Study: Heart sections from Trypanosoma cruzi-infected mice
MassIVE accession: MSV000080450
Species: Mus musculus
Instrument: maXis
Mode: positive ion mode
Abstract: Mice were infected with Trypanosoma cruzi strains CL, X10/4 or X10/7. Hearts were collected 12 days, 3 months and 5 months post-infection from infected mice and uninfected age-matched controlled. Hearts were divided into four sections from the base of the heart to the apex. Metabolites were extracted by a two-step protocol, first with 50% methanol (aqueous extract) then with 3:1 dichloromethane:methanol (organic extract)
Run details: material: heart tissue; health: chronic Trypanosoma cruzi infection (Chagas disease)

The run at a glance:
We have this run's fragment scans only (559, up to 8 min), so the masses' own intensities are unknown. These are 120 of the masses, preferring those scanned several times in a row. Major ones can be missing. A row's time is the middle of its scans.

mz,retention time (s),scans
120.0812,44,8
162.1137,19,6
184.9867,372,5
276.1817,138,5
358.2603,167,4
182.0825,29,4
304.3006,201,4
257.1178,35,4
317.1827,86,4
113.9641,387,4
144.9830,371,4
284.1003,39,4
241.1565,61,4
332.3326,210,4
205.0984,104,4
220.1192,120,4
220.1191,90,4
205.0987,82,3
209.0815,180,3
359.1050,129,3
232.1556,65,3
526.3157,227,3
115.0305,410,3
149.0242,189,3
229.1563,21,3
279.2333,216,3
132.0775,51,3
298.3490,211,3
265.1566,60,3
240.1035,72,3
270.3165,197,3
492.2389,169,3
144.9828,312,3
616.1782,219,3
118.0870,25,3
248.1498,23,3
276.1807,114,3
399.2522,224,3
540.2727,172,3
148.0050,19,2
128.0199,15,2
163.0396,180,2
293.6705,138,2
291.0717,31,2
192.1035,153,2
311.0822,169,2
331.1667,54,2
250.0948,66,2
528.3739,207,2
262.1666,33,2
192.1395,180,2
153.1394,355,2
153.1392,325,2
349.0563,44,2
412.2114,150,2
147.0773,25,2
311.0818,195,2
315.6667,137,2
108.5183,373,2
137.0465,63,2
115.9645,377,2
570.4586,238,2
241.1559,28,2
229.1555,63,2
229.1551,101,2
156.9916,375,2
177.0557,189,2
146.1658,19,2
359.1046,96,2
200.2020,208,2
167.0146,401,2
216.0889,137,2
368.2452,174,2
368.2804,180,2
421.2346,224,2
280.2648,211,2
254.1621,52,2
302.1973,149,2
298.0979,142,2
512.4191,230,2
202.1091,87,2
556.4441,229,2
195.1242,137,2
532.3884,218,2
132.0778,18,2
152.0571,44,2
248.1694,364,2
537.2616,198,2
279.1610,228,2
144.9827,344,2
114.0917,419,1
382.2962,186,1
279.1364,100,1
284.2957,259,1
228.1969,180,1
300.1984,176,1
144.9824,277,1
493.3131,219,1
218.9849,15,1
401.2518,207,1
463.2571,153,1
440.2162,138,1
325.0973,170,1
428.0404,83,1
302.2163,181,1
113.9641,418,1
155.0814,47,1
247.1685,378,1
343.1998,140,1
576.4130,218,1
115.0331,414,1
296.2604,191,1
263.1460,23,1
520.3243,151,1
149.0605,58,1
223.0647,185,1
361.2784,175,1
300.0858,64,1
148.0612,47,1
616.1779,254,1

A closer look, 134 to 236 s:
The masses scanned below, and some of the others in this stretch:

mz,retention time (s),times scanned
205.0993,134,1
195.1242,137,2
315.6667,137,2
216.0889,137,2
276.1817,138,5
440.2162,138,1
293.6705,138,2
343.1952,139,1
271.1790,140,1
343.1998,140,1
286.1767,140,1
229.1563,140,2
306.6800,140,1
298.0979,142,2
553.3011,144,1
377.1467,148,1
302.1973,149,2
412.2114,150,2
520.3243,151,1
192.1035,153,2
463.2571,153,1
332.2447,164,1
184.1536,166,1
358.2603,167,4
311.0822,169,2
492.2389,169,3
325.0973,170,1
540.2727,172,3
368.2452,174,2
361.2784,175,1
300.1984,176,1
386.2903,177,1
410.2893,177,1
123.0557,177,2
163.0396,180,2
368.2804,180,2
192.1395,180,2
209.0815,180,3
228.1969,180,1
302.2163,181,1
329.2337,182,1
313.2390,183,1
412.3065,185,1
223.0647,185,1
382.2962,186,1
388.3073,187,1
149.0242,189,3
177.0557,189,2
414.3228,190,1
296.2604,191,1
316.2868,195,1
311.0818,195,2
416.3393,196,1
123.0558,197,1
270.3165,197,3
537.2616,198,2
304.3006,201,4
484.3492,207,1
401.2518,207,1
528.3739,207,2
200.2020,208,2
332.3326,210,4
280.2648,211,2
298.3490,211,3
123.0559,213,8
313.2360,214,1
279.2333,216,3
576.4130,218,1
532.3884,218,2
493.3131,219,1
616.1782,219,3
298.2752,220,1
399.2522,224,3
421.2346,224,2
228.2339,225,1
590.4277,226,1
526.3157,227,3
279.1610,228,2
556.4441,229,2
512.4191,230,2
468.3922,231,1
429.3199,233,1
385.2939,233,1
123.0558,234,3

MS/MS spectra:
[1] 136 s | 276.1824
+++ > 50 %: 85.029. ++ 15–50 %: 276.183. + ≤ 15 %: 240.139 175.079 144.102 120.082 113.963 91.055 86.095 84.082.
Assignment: Best ion formula, uncertain: C13H26NO5+.
Peak formulas, by exact mass:
  84.082 C5H10N+
  85.029 C4H5O2+
  86.095 C5H12N+
  91.055 C7H7+
  120.082 C8H10N+
  144.102 C7H14NO2+
  276.183 C13H26NO5+ precursor

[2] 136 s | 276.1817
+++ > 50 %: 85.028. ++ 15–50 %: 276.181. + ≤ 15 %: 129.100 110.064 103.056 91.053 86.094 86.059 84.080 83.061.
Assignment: Level 3: CAR 6:0;O | C13H25NO5 | [M+H]+.
Peak formulas, by exact mass:
  84.080 C5H10N+
  85.028 C4H5O2+
  86.059 C4H8NO+
  91.053 C7H7+
  276.181 C13H26NO5+ precursor

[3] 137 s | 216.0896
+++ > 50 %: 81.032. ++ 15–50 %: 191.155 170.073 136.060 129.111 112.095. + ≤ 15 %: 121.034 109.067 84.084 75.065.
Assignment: Likely kinetin, c1coc(CNc2[nH]cnc3ncnc2-3)c1 (C10H9N5O, [M+H]+). Much of the strong signal is not assigned to this ion.

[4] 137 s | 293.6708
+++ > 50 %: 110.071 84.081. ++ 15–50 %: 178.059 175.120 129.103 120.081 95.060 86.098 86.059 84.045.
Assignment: Fragments with one fitting formula: 86.098 C5H12N+, 86.059 C4H8NO+, 84.081 C5H10N+, 84.045 C4H6NO+.

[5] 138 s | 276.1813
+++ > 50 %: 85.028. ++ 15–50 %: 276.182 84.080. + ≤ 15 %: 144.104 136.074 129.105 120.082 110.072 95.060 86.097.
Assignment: Ion C13H26NO5+, likely [M+H]+ of C13H25NO5; structure open. This scan alone may not settle the call.
Peak formulas, by exact mass:
  84.080 C5H10N+
  85.028 C4H5O2+
  86.097 C5H12N+
  120.082 C8H10N+
  136.074 C8H10NO+
  276.182 C13H26NO5+ precursor

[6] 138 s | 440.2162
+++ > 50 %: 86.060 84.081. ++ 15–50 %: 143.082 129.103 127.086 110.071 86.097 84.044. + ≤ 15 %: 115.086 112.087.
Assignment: [M+H]+ of C19H29N5O7; a weak lead is NCC(=O)N1CCCC1C(=O)N1CC(O)CC1C(=O)NCC(=O)N1CCCC1C(=O)O or something close to it.
Peak formulas, by exact mass:
  84.044 C4H6NO+
  84.081 C5H10N+
  86.060 C4H8NO+
  86.097 C5H12N+
  110.071 C5H8N3+
  112.087 C5H10N3+
  115.086 C5H11N2O+
  127.086 C6H11N2O+
  129.103 C6H13N2O+
  143.082 C6H11N2O2+

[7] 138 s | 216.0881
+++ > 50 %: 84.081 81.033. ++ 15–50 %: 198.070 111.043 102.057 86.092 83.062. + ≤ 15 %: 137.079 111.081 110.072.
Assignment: Formula candidates: C10H10N5O+, score 0.71; C9H14NO5+, score 0.27. Under C10H10N5O+: assigned product ions: 83.062 C4H7N2+, 81.033 C5H5O+.

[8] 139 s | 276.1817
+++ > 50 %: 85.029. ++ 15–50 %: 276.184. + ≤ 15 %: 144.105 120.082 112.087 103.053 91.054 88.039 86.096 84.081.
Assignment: A weak lead: CAR 6:0;O, C13H25NO5, [M+H]+.
Peak formulas, by exact mass:
  84.081 C5H10N+
  85.029 C4H5O2+
  86.096 C5H12N+
  88.039 C3H6NO2+
  91.054 C7H7+
  103.053 C8H7+
  120.082 C8H10N+

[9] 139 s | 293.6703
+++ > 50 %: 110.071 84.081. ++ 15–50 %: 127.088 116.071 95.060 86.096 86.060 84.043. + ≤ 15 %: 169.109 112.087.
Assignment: Fragments with one fitting formula: 86.096 C5H12N+, 86.060 C4H8NO+, 84.081 C5H10N+.

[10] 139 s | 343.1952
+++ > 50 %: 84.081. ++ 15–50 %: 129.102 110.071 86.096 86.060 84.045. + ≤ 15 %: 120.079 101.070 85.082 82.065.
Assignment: Fragments with one fitting formula: 101.070 C4H9N2O+, 86.096 C5H12N+, 86.060 C4H8NO+, 84.081 C5H10N+, 84.045 C4H6NO+.

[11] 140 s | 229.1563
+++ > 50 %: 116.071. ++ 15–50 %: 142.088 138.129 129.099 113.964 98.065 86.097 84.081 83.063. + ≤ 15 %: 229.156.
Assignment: Ion C11H21N2O3+, likely [M+H]+ of C11H20N2O3; structure open. Class: Carboxylic acids and derivatives. This scan alone may not settle the call.
Peak formulas, by exact mass:
  84.081 C5H10N+
  86.097 C5H12N+
  116.071 C5H10NO2+
  138.129 C9H16N+ (loss of C2H5NO3)
  142.088 C7H12NO2+ (loss of C4H9NO)
  229.156 C11H21N2O3+ precursor
Ranked candidates for C11H20N2O3 [M+H]+:
  H-Ile-Pro-OH, CCC(C)C(N)C(=O)N1CCCC1C(=O)O 0.15
  Leucylproline, CC(C)CC(N)C(=O)N1CCCC1C(=O)O 0.12
  none of these 0.73

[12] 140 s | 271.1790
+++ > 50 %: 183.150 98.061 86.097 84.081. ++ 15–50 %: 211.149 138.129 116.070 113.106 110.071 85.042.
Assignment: Formula candidates: C17H23N2O+, score 0.74. The first would be C17H22N2O as [M+H]+. Under C17H23N2O+: fragment formulas: 211.149 C16H19+, 183.150 C10H19N2O+, 138.129 C9H16N+, 98.061 C5H8NO+, 86.097 C5H12N+, 84.081 C5H10N+.

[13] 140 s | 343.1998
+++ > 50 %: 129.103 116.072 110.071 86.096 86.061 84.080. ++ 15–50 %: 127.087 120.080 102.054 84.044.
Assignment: Fragments with one fitting formula: 116.072 C5H10NO2+, 102.054 C4H8NO2+, 86.096 C5H12N+, 86.061 C4H8NO+, 84.080 C5H10N+. Formula candidates: C20H27N2O3+, score 0.10.

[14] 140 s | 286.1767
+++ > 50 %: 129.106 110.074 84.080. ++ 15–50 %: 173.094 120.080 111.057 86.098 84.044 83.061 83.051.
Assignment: Fragments with one fitting formula: 86.098 C5H12N+, 84.080 C5H10N+, 83.061 C4H7N2+, 83.051 C5H7O+.

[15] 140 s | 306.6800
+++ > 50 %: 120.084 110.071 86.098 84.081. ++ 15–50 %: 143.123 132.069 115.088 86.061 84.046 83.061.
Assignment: Fragments with one fitting formula: 86.098 C5H12N+, 86.061 C4H8NO+, 84.081 C5H10N+, 83.061 C4H7N2+.

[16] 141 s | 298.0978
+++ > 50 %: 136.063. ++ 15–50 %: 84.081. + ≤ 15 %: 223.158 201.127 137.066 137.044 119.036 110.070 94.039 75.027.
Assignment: [M+H]+ of C11H15N5O3S; probably 5'-methylthioadenosine, CSCC1OC(n2cnc3c(N)ncnc32)C(O)C1O or a near isomer. Class: 5'-deoxyribonucleosides.
Peak formulas, by exact mass:
  75.027 C3H7S+
  84.081 C5H10N+
  94.039 C4H4N3+
  110.070 C5H8N3+
  119.036 C5H3N4+
  137.044 C5H5N4O+
Ranked candidates for C11H15N5O3S [M+H]+:
  5'-methylthioadenosine, CSCC1OC(n2cnc3c(N)ncnc32)C(O)C1O 0.35
  CSC1C(O)C(CO)OC1n1cnc2c(N)ncnc21 0.10
  CSC1C(CO)OC(n2cnc3c(N)ncnc32)C1O 0.05
  none of these 0.50

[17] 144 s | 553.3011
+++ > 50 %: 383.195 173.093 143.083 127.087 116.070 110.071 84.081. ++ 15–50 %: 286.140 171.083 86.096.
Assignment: Fragments with one fitting formula: 116.070 C5H10NO2+, 86.096 C5H12N+, 84.081 C5H10N+.

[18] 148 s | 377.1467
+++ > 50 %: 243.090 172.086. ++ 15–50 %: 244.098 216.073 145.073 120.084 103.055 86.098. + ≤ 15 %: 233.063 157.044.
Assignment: Tentatively Riboflavin, Cc1cc2nc3c(=O)[nH]c(=O)nc-3n(CC(O)C(O)C(O)CO)c2cc1C (C17H20N4O6, [M+H]+). Class: Pteridines and derivatives.
Peak formulas, by exact mass:
  103.055 C8H7+
  145.073 C4H9N4O2+
  172.086 C10H10N3+
  244.098 C14H14NO3+
Ranked candidates for C17H20N4O6 [M+H]+:
  Riboflavin, Cc1cc2nc3c(=O)[nH]c(=O)nc-3n(CC(O)C(O)C(O)CO)c2cc1C 0.58
  Cc1ccc2c(nc3c(=O)[nH]c(=O)nc-3n2CC(O)C(O)C(O)CO)c1C 0.11
  Cc1cc2nc3[nH]c(=O)n(CC(O)C(O)C(O)CO)c(=O)c3nc2cc1C 0.03
  none of these 0.28

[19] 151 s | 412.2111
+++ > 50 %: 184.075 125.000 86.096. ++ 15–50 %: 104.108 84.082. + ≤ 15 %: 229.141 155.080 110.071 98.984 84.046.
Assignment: A weak lead: LPC 9:1;O, C17H34NO8P, [M+H]+.
Peak formulas, by exact mass:
  84.046 C4H6NO+
  84.082 C5H10N+
  86.096 C5H12N+
  98.984 H4O4P+
  104.108 C5H14NO+
  125.000 C2H6O4P+

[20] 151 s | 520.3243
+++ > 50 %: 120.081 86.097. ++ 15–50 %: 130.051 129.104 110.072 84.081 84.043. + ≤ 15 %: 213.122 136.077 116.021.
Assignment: Fragments with one fitting formula: 129.104 C6H13N2O+, 86.097 C5H12N+, 84.081 C5H10N+.

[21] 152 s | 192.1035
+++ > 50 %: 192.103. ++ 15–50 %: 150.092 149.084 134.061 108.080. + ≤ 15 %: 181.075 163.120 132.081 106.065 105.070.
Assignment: Best ion formula, uncertain: C11H14NO2+. This scan alone may not settle the call.
Peak formulas, by exact mass:
  105.070 C8H9+ (loss of C3H5NO2)
  106.065 C7H8N+ (loss of C4H6O2)
  108.080 C7H10N+ (loss of C4H4O2)
  132.081 C9H10N+ (loss of C2H4O2)
  134.061 C8H8NO+ (loss of C3H6O)
  150.092 C9H12NO+ (loss of C2H2O)
  192.103 C11H14NO2+ precursor

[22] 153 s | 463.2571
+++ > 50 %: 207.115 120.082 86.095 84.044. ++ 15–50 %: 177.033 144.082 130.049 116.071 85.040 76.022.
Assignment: Best ion formula, uncertain: C20H39N4O6S+. The call may need more than this one scan.
Peak formulas, by exact mass:
  76.022 C2H6NS+
  84.044 C4H6NO+
  85.040 C3H5N2O+
  86.095 C5H12N+
  116.071 C5H10NO2+
  120.082 C8H10N+
  144.082 C10H10N+

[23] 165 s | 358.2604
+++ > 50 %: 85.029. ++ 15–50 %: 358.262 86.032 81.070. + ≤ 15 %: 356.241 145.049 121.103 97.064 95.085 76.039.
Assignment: [M+H]+ of CAR 12:1;O, C19H35NO5 (rule-based lipid annotation).
Peak formulas, by exact mass:
  76.039 C2H6NO2+
  81.070 C6H9+
  85.029 C4H5O2+
  95.085 C7H11+
  97.064 C6H9O+
  121.103 C9H13+
  145.049 C6H9O4+
  358.262 C19H36NO5+ precursor

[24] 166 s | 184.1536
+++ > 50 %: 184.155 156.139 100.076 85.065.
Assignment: Likely inorganic or metal-containing ion. This scan alone may not settle the call.

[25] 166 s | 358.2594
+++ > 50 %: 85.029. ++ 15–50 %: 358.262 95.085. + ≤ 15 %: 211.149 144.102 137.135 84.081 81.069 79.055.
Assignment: CAR 12:1;O, C19H35NO5, [M+H]+; acylcarnitine by its class-specific fragments. Only the carbons, unsaturation and extra oxygens of the chain are known.
Peak formulas, by exact mass:
  81.069 C6H9+
  84.081 C5H10N+
  85.029 C4H5O2+
  95.085 C7H11+
  144.102 C7H14NO2+
  358.262 C19H36NO5+ precursor

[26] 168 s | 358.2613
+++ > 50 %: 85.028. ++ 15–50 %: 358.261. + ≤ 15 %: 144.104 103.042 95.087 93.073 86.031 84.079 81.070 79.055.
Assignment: The ion is C19H36NO5+. Class: Fatty Acyls.
Peak formulas, by exact mass:
  81.070 C6H9+
  85.028 C4H5O2+
  95.087 C7H11+
  358.261 C19H36NO5+ precursor

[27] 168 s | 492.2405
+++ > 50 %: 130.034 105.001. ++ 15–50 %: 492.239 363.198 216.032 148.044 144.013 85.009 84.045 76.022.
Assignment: Ion C21H38N3O8S+, likely [M+H]+ of C21H37N3O8S; structure open. Class: Carboxylic acids and derivatives.
Peak formulas, by exact mass:
  76.022 C2H6NS+
  84.045 C4H6NO+
  85.009 C4H5S+
  105.001 C3H5O2S+
  130.034 C5H8NOS+
  148.044 C5H10NO2S+
  216.032 C8H10NO4S+
  492.239 C21H38N3O8S+ precursor
Ranked candidates for C21H37N3O8S [M+H]+:
  CCCCCCCCOC(=O)CCSCC(NC(=O)CCC(N)C(=O)O)C(=O)NCC(=O)O (in silico) 0.14
  CCCCC(CC)COC(=O)CCSCC(NC(=O)CCC(N)C(=O)O)C(=O)NCC(=O)O (in silico) 0.03
  none of these 0.83

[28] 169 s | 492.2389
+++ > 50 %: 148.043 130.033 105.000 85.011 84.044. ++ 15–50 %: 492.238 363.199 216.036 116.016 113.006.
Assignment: Ion C21H38N3O8S+, likely [M+H]+ of C21H37N3O8S; structure open.
Peak formulas, by exact mass:
  84.044 C4H6NO+
  85.011 C4H5S+
  105.000 C3H5O2S+
  113.006 C5H5OS+
  116.016 C4H6NOS+
  130.033 C5H8NOS+
  148.043 C5H10NO2S+
  363.199 C17H31O8+
  492.238 C21H38N3O8S+ precursor
Ranked candidates for C21H37N3O8S [M+H]+:
  CCCCCCCCOC(=O)CCSCC(NC(=O)CCC(N)C(=O)O)C(=O)NCC(=O)O (in silico) 0.14
  CCCCC(CC)COC(=O)CCSCC(NC(=O)CCC(N)C(=O)O)C(=O)NCC(=O)O (in silico) 0.03
  none of these 0.83

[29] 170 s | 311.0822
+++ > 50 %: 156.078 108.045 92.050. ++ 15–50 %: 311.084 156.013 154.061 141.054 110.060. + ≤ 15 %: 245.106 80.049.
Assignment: [M+H]+ of Sulfadimethoxine (C12H14N4O4S); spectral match. COc1cc(NS(=O)(=O)c2ccc(N)cc2)nc(OC)n1 Stereochemistry is not determined.
Peak formulas, by exact mass:
  80.049 C5H6N+
  92.050 C6H6N+
  108.045 C6H6NO+
  141.054 C7H9O3+
  154.061 C6H8N3O2+
  156.013 C6H6NO2S+
  156.078 C6H10N3O2+
  311.084 C12H15N4O4S+ precursor

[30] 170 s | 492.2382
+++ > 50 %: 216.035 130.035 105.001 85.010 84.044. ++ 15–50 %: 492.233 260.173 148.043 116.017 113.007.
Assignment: Ion C21H38N3O8S+, likely [M+H]+ of C21H37N3O8S; structure open. Class: Carboxylic acids and derivatives.
Peak formulas, by exact mass:
  84.044 C4H6NO+
  85.010 C4H5S+
  105.001 C3H5O2S+
  116.017 C4H6NOS+
  148.043 C5H10NO2S+
  492.233 C21H38N3O8S+ precursor
Ranked candidates for C21H37N3O8S [M+H]+:
  CCCCCCCCOC(=O)CCSCC(NC(=O)CCC(N)C(=O)O)C(=O)NCC(=O)O (in silico) 0.14
  CCCCC(CC)COC(=O)CCSCC(NC(=O)CCC(N)C(=O)O)C(=O)NCC(=O)O (in silico) 0.03
  none of these 0.83

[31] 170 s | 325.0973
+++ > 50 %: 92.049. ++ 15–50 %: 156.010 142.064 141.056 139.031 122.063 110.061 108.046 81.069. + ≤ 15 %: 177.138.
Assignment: Ion C13H17N4O4S+, likely [M+H]+ of C13H16N4O4S; structure open. Class: Benzene and substituted derivatives. This scan alone may not settle the call.
Peak formulas, by exact mass:
  81.069 C6H9+
  92.049 C6H6N+
  110.061 C6H8NO+
  122.063 C4H12NOS+
  139.031 C6H7N2S+
  141.056 C7H9O3+
  177.138 C11H17N2+
Ranked candidates for C13H16N4O4S [M+H]+:
  CCOc1cc(NS(=O)(=O)c2ccc(N)cc2)nc(OC)n1 (in silico) 0.07
  CCOc1nc(NS(=O)(=O)c2ccc(N)cc2)cc(OC)n1 (in silico) 0.04
  none of these 0.89

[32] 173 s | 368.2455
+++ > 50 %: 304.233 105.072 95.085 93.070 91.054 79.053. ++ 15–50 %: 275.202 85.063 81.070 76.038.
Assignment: Best ion formula, uncertain: C20H34NO5+.
Peak formulas, by exact mass:
  79.053 C6H7+
  81.070 C6H9+
  91.054 C7H7+
  93.070 C7H9+
  95.085 C7H11+
  275.202 C18H27O2+ (loss of C2H7NO3)

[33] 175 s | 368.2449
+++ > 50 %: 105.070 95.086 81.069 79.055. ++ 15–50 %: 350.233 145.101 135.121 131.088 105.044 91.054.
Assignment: The ion is C20H34NO5+.
Peak formulas, by exact mass:
  79.055 C6H7+
  81.069 C6H9+
  91.054 C7H7+
  95.086 C7H11+
  105.070 C8H9+
  145.101 C11H13+
  350.233 C20H32NO4+ (loss of H2O)

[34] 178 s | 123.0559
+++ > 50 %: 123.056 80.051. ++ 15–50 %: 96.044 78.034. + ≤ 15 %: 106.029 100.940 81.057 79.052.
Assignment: [M+H]+ of C6H6N2O: Nicotinamide, NC(=O)c1cccnc1. Class: Pyridines and derivatives.
Peak formulas, by exact mass:
  78.034 C5H4N+ (loss of CH3NO)
  80.051 C5H6N+ (loss of HNCO)
  96.044 C5H6NO+ (loss of HCN)
  106.029 C6H4NO+ (loss of NH3)
  123.056 C6H7N2O+ precursor
Ranked candidates for C6H6N2O [M+H]+:
  Nicotinamide, NC(=O)c1cccnc1 0.90
  none of these 0.10

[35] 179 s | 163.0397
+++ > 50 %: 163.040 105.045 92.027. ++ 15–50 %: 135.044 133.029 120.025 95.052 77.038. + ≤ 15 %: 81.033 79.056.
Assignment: The ion is C9H7O3+. May be an in-source fragment.
Peak formulas, by exact mass:
  77.038 C6H5+ (loss of C3H2O3)
  81.033 C5H5O+ (loss of C4H2O2)
  133.029 C8H5O2+ (loss of CH2O)
  135.044 C8H7O2+ (loss of CO)
  163.040 C9H7O3+ precursor

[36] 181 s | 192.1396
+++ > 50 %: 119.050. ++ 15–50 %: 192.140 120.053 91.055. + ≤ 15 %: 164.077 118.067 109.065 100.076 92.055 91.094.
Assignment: The ion is C12H18NO+.
Peak formulas, by exact mass:
  91.055 C7H7+
  100.076 C5H10NO+ (loss of C7H8)
  109.065 C7H9O+ (loss of C5H9N)
  118.067 C8H8N+ (loss of C4H10O)
  119.050 C8H7O+ (loss of C4H11N)
  192.140 C12H18NO+ precursor

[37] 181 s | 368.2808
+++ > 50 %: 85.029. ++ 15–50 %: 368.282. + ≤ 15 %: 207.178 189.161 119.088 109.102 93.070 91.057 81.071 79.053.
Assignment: The ion is C21H38NO4+. Class: Fatty Acyls.
Peak formulas, by exact mass:
  79.053 C6H7+
  81.071 C6H9+
  85.029 C4H5O2+
  93.070 C7H9+
  368.282 C21H38NO4+ precursor

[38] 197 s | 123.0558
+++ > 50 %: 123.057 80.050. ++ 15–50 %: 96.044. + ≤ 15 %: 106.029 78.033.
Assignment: The ion is C6H7N2O+. Class: Pyridines and derivatives.
Peak formulas, by exact mass:
  78.033 C5H4N+ (loss of CH3NO)
  80.050 C5H6N+ (loss of HNCO)
  96.044 C5H6NO+ (loss of HCN)
  106.029 C6H4NO+ (loss of NH3)
  123.057 C6H7N2O+ precursor

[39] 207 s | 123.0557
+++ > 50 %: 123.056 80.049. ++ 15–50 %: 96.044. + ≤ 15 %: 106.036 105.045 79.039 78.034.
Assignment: The ion is C6H7N2O+. Class: Pyridines and derivatives.
Peak formulas, by exact mass:
  78.034 C5H4N+ (loss of CH3NO)
  80.049 C5H6N+ (loss of HNCO)
  96.044 C5H6NO+ (loss of HCN)
  123.056 C6H7N2O+ precursor

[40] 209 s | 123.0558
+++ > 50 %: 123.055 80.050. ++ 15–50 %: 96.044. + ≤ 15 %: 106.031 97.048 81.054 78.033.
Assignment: The ion is C6H7N2O+. Class: Pyridines and derivatives.
Peak formulas, by exact mass:
  78.033 C5H4N+ (loss of CH3NO)
  80.050 C5H6N+ (loss of HNCO)
  96.044 C5H6NO+ (loss of HCN)
  123.055 C6H7N2O+ precursor

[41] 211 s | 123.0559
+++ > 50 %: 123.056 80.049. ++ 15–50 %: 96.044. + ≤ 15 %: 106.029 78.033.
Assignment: [M+H]+ of C6H6N2O: Nicotinamide, NC(=O)c1cccnc1. Class: Pyridines and derivatives.
Peak formulas, by exact mass:
  78.033 C5H4N+ (loss of CH3NO)
  80.049 C5H6N+ (loss of HNCO)
  96.044 C5H6NO+ (loss of HCN)
  106.029 C6H4NO+ (loss of NH3)
  123.056 C6H7N2O+ precursor
Ranked candidates for C6H6N2O [M+H]+:
  Nicotinamide, NC(=O)c1cccnc1 0.90
  none of these 0.10

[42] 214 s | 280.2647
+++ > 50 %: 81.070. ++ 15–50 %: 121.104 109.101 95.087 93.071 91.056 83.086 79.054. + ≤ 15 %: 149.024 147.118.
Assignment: The ion is C18H34NO+.
Peak formulas, by exact mass:
  79.054 C6H7+
  81.070 C6H9+
  83.086 C6H11+
  91.056 C7H7+
  93.071 C7H9+
  95.087 C7H11+
  109.101 C8H13+
  147.118 C11H15+

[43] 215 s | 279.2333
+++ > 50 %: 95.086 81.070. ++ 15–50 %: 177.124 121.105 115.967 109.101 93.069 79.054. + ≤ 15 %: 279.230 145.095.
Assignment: The ion is C18H31O2+.
Peak formulas, by exact mass:
  79.054 C6H7+
  81.070 C6H9+
  93.069 C7H9+
  95.086 C7H11+
  109.101 C8H13+
  279.230 C18H31O2+ precursor

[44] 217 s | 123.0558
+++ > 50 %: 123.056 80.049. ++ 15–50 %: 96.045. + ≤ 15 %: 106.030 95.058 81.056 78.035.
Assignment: The ion is C6H7N2O+.
Peak formulas, by exact mass:
  78.035 C5H4N+ (loss of CH3NO)
  80.049 C5H6N+ (loss of HNCO)
  96.045 C5H6NO+ (loss of HCN)
  106.030 C6H4NO+ (loss of NH3)
  123.056 C6H7N2O+ precursor

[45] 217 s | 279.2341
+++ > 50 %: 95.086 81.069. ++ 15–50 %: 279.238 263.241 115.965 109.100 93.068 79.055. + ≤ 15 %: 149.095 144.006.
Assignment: The ion is C18H31O2+.
Peak formulas, by exact mass:
  79.055 C6H7+
  81.069 C6H9+
  95.086 C7H11+
  109.100 C8H13+
  149.095 C10H13O+

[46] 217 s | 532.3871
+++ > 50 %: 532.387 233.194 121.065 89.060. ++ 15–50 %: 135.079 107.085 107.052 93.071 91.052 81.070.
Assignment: The ion is C28H54NO8+. This scan alone may not settle the call.
Peak formulas, by exact mass:
  81.070 C6H9+
  93.071 C7H9+
  107.085 C8H11+
  121.065 C8H9O+
  532.387 C28H54NO8+ precursor

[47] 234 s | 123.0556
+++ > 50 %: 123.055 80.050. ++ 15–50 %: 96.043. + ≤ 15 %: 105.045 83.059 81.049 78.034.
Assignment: The ion is C6H7N2O+.
Peak formulas, by exact mass:
  78.034 C5H4N+ (loss of CH3NO)
  80.050 C5H6N+ (loss of HNCO)
  96.043 C5H6NO+ (loss of HCN)
  105.045 C6H5N2+ (loss of H2O)
  123.055 C6H7N2O+ precursor

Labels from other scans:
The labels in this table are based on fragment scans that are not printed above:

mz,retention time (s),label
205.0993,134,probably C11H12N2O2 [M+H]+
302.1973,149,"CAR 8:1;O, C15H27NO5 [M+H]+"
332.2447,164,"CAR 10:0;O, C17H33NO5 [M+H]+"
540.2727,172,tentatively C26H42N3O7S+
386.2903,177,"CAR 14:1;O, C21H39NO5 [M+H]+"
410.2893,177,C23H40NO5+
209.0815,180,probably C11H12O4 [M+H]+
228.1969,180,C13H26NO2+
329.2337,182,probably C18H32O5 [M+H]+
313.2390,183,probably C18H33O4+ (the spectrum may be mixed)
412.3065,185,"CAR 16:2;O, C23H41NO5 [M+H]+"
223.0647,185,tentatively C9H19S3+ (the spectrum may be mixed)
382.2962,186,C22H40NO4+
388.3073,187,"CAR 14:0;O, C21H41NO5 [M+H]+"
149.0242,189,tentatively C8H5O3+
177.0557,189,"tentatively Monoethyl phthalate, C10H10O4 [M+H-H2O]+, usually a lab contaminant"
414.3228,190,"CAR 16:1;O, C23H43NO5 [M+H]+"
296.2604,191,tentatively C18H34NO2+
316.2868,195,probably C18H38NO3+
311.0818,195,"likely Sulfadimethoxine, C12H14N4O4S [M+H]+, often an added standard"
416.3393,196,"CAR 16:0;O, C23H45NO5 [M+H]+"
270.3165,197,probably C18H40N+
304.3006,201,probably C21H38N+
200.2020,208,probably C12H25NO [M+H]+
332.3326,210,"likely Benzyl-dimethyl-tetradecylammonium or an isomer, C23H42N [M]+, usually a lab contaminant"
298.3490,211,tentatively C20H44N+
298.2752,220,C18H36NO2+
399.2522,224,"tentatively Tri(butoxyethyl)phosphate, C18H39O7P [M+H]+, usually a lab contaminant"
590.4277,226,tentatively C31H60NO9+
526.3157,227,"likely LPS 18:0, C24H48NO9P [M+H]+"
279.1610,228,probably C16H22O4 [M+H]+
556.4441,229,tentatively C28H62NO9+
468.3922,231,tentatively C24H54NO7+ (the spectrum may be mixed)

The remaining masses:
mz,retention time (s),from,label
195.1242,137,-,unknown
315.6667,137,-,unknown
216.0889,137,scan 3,"likely kinetin, C10H9N5O [M+H]+ (the spectrum may be mixed)"
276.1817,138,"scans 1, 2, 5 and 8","CAR 6:0;O, C13H25NO5 [M+H]+"
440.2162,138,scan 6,"tentatively NCC(=O)N1CCCC1C(=O)N1CC(O)CC1C(=O)NCC(=O)N1CCCC1C(=O)O or an isomer, C19H29N5O7 [M+H]+"
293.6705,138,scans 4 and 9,unknown
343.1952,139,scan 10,unknown
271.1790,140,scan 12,unknown
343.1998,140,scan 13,unknown
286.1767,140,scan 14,unknown
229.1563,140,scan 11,probably C11H20N2O3 [M+H]+
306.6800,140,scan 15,unknown
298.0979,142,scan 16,"likely 5'-methylthioadenosine or an isomer, C11H15N5O3S [M+H]+"
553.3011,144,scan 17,unknown
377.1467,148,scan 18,"tentatively Riboflavin, C17H20N4O6 [M+H]+"
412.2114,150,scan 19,"tentatively LPC 9:1;O, C17H34NO8P [M+H]+"
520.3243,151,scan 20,unknown
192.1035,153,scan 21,tentatively C11H14NO2+
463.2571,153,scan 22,tentatively C20H39N4O6S+
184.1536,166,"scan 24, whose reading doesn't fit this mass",unknown
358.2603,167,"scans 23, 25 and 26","CAR 12:1;O, C19H35NO5 [M+H]+"
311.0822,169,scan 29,"putatively Sulfadimethoxine, C12H14N4O4S [M+H]+, often an added standard"
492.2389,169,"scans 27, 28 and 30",probably C21H37N3O8S [M+H]+
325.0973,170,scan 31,probably C13H16N4O4S [M+H]+
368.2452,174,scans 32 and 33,tentatively C20H34NO5+
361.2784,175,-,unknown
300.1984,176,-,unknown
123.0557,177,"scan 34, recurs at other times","Nicotinamide, C6H6N2O [M+H]+ (perhaps background, or a peak's tail)"
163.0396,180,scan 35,C9H7O3+
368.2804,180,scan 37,C21H38NO4+
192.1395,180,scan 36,C12H18NO+
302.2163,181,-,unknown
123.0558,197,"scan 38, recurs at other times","C6H7N2O+ (perhaps background, or a peak's tail)"
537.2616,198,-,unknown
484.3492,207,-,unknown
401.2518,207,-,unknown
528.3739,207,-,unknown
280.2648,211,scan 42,C18H34NO+
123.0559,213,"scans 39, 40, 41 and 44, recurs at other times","Nicotinamide, C6H6N2O [M+H]+ (perhaps background, or a peak's tail)"
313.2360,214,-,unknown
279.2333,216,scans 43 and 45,C18H31O2+
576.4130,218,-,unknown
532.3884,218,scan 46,probably C28H54NO8+
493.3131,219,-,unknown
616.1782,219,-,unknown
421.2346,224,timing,"probably [M+Na]+ of the molecule that gives 399.2522 (tentatively Tri(butoxyethyl)phosphate), usually a lab contaminant"
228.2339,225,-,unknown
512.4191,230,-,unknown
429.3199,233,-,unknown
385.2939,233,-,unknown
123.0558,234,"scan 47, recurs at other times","C6H7N2O+ (perhaps background, or a peak's tail)"

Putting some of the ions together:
- At 224 s, 2 masses probably come from one molecule, tentatively Tri(butoxyethyl)phosphate (C18H39O7P), usually a lab contaminant: 399.2522 [M+H]+ and 421.2346 [M+Na]+.